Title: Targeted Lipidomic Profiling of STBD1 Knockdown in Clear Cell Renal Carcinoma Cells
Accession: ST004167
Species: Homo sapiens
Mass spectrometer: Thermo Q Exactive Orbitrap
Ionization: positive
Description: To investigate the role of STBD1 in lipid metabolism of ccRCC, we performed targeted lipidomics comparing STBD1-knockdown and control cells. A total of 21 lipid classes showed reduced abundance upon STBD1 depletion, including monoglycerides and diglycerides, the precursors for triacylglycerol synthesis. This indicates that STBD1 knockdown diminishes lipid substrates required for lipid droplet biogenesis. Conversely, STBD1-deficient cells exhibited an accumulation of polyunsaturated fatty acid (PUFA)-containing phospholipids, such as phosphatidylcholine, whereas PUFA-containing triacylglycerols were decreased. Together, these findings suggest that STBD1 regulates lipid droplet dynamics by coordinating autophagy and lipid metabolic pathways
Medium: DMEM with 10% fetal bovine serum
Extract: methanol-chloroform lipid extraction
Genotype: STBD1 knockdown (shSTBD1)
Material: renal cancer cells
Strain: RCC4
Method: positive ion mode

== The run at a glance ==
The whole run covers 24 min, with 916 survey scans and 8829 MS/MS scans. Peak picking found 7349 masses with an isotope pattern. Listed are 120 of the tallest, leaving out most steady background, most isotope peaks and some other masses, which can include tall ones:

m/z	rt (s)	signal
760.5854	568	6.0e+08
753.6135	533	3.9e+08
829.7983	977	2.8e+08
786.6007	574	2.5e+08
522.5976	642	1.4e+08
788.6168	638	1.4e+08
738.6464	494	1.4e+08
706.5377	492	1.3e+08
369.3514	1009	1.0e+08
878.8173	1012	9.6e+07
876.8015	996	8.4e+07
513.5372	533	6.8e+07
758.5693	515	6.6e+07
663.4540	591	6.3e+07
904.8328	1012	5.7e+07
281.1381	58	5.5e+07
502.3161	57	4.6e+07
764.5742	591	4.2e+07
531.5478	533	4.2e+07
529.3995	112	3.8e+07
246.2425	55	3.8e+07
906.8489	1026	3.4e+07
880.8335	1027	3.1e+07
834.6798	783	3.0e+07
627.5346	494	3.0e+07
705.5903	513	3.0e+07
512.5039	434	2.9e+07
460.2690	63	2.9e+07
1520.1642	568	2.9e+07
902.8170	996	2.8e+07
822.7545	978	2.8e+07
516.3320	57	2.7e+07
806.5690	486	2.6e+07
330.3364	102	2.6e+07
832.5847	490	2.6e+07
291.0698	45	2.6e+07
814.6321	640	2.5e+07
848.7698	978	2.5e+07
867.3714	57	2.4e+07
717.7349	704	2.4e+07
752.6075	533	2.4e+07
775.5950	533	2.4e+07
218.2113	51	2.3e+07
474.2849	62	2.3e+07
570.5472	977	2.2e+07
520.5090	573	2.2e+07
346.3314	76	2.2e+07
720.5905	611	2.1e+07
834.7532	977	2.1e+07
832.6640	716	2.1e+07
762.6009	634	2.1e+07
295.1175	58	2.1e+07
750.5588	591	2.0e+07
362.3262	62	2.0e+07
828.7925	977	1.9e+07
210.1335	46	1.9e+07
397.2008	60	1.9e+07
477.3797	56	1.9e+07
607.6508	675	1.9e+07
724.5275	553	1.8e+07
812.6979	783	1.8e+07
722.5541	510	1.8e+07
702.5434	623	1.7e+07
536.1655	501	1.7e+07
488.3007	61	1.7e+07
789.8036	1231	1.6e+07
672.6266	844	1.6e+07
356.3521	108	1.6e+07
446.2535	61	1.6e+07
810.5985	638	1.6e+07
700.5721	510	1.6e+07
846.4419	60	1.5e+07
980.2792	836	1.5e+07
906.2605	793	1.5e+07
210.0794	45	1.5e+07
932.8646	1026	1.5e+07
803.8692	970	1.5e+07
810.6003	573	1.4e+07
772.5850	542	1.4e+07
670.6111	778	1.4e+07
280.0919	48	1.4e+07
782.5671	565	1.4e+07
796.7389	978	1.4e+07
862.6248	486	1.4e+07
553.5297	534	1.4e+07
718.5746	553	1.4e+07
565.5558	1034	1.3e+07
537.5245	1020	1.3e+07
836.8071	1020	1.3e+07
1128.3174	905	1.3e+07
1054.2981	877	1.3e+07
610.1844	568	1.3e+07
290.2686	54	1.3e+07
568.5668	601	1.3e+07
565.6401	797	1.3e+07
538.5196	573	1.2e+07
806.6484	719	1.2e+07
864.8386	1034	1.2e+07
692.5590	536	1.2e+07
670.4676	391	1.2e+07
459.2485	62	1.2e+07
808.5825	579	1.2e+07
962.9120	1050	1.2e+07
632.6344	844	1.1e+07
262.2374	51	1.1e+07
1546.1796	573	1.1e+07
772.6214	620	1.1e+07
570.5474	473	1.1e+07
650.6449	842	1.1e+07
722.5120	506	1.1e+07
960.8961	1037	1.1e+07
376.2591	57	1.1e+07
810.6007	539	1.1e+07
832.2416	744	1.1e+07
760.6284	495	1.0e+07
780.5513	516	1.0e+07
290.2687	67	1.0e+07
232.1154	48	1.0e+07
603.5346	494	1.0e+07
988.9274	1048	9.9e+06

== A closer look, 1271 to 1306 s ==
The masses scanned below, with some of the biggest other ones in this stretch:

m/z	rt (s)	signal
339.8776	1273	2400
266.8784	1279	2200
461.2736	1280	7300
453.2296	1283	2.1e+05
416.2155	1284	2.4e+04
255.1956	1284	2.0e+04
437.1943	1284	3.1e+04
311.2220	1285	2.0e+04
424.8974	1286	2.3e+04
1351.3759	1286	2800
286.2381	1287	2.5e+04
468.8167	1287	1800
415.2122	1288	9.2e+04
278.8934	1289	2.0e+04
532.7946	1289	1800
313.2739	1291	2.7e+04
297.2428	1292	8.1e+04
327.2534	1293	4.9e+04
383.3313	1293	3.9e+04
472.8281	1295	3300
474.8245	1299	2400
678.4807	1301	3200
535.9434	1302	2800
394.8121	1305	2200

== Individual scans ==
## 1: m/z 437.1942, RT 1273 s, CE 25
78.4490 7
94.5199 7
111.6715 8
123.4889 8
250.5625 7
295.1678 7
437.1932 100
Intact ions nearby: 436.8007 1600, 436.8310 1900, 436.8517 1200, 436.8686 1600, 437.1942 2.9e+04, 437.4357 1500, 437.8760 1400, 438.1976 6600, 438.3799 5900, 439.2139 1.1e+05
Ion formula probably C24H30NaO6+. Another ion of the same compound would help confirm this.

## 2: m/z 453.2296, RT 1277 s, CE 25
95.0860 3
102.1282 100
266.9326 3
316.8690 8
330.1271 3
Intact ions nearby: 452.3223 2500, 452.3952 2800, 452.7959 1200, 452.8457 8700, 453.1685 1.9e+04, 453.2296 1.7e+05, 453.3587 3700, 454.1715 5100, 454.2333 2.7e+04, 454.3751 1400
Low-mass fragments fit 102.1282 C6H16N+.

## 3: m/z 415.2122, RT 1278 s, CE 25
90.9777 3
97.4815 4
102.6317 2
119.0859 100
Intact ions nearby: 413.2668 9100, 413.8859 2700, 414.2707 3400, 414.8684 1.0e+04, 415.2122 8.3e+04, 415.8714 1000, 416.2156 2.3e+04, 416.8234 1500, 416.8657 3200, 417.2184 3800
Ion formula probably C24H31O6+.
Peaks: 119.0859: C9H11+
Structure candidates, most likely first: Schizandrin, COc1cc2c(c(OC)c1OC)-c1c(cc(OC)c(OC)c1OC)CC(C)(O)C(C)C2 as [M+H-H2O]+: 14% | Dimethyldibenzylidene sorbitol, Cc1ccc(C2OC3COC(c4ccc(C)c(C)c4)OC3C(C(O)CO)O2)cc1C as [M+H]+: 6% | CCc1ccc(C2OC3COC(c4ccc(CC)cc4)OC3C(C(O)CO)O2)cc1 as [M+H]+: 4% | none of these: 76%

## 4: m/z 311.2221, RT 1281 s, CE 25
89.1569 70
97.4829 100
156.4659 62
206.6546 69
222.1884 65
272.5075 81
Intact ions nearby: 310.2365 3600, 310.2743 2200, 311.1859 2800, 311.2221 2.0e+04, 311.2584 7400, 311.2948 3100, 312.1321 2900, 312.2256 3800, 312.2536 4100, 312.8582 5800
Ion formula probably C18H31O4+. This scan alone may not settle the call. Some main peaks are unassigned, so the spectrum may be mixed.

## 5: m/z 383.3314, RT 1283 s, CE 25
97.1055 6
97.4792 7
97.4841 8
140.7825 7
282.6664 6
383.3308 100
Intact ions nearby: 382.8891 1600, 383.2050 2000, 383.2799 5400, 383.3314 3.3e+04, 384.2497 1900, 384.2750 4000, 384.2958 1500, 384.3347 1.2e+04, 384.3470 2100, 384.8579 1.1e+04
Ion formula probably C27H43O+. This scan alone may not settle the call.

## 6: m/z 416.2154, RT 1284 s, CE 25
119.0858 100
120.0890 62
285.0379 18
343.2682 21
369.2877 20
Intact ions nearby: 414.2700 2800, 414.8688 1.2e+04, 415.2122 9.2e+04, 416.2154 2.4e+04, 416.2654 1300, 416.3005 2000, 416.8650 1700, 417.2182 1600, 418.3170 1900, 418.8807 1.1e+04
Ion formula probably C24H31O6+. The selected precursor is its M+1 isotope peak.

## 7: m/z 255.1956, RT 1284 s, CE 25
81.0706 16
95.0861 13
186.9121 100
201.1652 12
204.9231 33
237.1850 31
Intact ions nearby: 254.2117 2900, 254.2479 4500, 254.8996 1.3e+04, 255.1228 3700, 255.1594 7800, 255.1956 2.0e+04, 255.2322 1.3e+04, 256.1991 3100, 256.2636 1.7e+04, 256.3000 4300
Ion formula probably C15H27O3+. Another ion of the same compound would help confirm this. Some main peaks are unassigned, so the spectrum may be mixed. The spectrum may be mixed.

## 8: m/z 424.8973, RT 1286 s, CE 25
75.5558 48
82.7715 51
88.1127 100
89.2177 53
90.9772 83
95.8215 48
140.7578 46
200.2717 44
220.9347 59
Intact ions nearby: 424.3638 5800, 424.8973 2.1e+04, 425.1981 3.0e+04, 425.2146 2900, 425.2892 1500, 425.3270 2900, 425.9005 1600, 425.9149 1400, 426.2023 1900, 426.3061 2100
Likely inorganic or metal-containing ion. This scan alone may not settle the call. The spectrum may be mixed.

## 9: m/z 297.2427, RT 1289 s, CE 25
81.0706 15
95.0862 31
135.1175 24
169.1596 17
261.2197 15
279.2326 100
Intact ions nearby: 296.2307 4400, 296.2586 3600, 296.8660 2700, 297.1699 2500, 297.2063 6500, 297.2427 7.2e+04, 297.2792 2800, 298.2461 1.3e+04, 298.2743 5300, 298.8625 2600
Composition C18H33O3+; not identified further.
Peaks: 81.0706: C6H9+ | 95.0862: C7H11+ | 135.1175: C10H15+ | 169.1596: C11H21O+ | 279.2326: C18H31O2+ (H2O lost)

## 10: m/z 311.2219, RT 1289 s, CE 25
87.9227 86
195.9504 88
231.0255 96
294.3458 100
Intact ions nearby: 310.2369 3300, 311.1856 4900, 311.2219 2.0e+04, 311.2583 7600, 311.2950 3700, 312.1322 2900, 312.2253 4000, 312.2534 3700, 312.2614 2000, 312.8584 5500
Ion formula probably C18H31O4+. Some main peaks are unassigned, so the spectrum may be mixed.

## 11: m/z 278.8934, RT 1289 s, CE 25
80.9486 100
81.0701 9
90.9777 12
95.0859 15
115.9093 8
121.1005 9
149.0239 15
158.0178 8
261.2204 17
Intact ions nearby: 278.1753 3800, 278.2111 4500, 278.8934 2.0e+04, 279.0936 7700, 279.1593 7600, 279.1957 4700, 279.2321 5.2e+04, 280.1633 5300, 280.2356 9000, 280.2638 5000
Unknown. The spectrum may be mixed.

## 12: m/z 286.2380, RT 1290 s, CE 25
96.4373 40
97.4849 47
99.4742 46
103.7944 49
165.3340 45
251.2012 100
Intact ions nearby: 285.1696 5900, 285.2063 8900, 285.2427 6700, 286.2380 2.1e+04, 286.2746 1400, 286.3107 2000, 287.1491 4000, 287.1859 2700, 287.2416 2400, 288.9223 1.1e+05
Composition C16H32NO3+; not identified further. This scan alone may not settle the call. Some main peaks are unassigned, so the spectrum may be mixed.

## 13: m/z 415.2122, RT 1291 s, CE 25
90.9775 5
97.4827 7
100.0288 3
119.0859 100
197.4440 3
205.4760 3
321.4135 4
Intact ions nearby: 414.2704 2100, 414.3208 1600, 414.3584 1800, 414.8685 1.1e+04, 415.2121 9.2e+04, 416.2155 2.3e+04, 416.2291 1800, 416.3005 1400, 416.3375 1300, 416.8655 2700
Ion formula probably C24H31O6+. This scan alone may not settle the call.
Peaks: 119.0859: C9H11+
Structure candidates, most likely first: Schizandrin, COc1cc2c(c(OC)c1OC)-c1c(cc(OC)c(OC)c1OC)CC(C)(O)C(C)C2 as [M+H-H2O]+: 22% | CCc1ccc(C2OC3COC(c4ccc(CC)cc4)OC3C(C(O)CO)O2)cc1 as [M+H]+: 3% | Dimethyldibenzylidene sorbitol, Cc1ccc(C2OC3COC(c4ccc(C)c(C)c4)OC3C(C(O)CO)O2)cc1C as [M+H]+: 3% | none of these: 72%

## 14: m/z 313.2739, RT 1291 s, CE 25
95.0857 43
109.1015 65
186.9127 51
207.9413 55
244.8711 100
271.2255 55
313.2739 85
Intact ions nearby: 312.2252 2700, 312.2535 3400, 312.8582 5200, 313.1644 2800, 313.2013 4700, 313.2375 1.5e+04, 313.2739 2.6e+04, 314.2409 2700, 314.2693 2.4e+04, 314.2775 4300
Ion formula probably C19H37O3+. This scan alone may not settle the call. The spectrum may be mixed.

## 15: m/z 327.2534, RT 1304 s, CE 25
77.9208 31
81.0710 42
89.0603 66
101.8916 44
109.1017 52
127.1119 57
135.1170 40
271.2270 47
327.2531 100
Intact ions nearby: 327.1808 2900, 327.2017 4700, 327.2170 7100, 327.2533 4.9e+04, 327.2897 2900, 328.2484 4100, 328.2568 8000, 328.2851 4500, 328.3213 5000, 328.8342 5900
Composition C19H35O4+; not identified further.
Peaks: 81.0710: C6H9+ | 109.1017: C8H13+ | 127.1119: C8H15O+ | 135.1170: C10H15+ | 327.2531: precursor

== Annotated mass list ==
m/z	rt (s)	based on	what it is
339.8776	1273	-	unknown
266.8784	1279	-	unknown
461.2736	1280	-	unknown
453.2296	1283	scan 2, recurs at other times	unknown (perhaps background, or a peak's tail)
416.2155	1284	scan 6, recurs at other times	perhaps an isotope peak of C24H31O6+ (perhaps background, or a peak's tail)
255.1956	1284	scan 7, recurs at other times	tentatively C15H27O3+ (the spectrum may be mixed) (perhaps background, or a peak's tail)
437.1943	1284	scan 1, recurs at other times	tentatively C24H30NaO6+ (perhaps background, or a peak's tail)
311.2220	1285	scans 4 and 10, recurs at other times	tentatively C18H31O4+ (the spectrum may be mixed) (perhaps background, or a peak's tail)
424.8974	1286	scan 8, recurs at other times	probably an inorganic or metal-containing ion (perhaps background, or a peak's tail)
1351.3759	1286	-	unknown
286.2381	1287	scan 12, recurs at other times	probably C16H32NO3+ (the spectrum may be mixed) (perhaps background, or a peak's tail)
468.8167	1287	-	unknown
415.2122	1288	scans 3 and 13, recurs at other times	tentatively C24H31O6+ (perhaps background, or a peak's tail)
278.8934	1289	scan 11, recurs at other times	unknown (perhaps background, or a peak's tail)
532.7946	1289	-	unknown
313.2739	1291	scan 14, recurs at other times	tentatively C19H37O3+ (the spectrum may be mixed) (perhaps background, or a peak's tail)
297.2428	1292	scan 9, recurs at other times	C18H33O3+ (perhaps background, or a peak's tail)
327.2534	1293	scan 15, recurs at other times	C19H35O4+ (perhaps background, or a peak's tail)
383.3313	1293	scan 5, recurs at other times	tentatively C27H43O+ (perhaps background, or a peak's tail)
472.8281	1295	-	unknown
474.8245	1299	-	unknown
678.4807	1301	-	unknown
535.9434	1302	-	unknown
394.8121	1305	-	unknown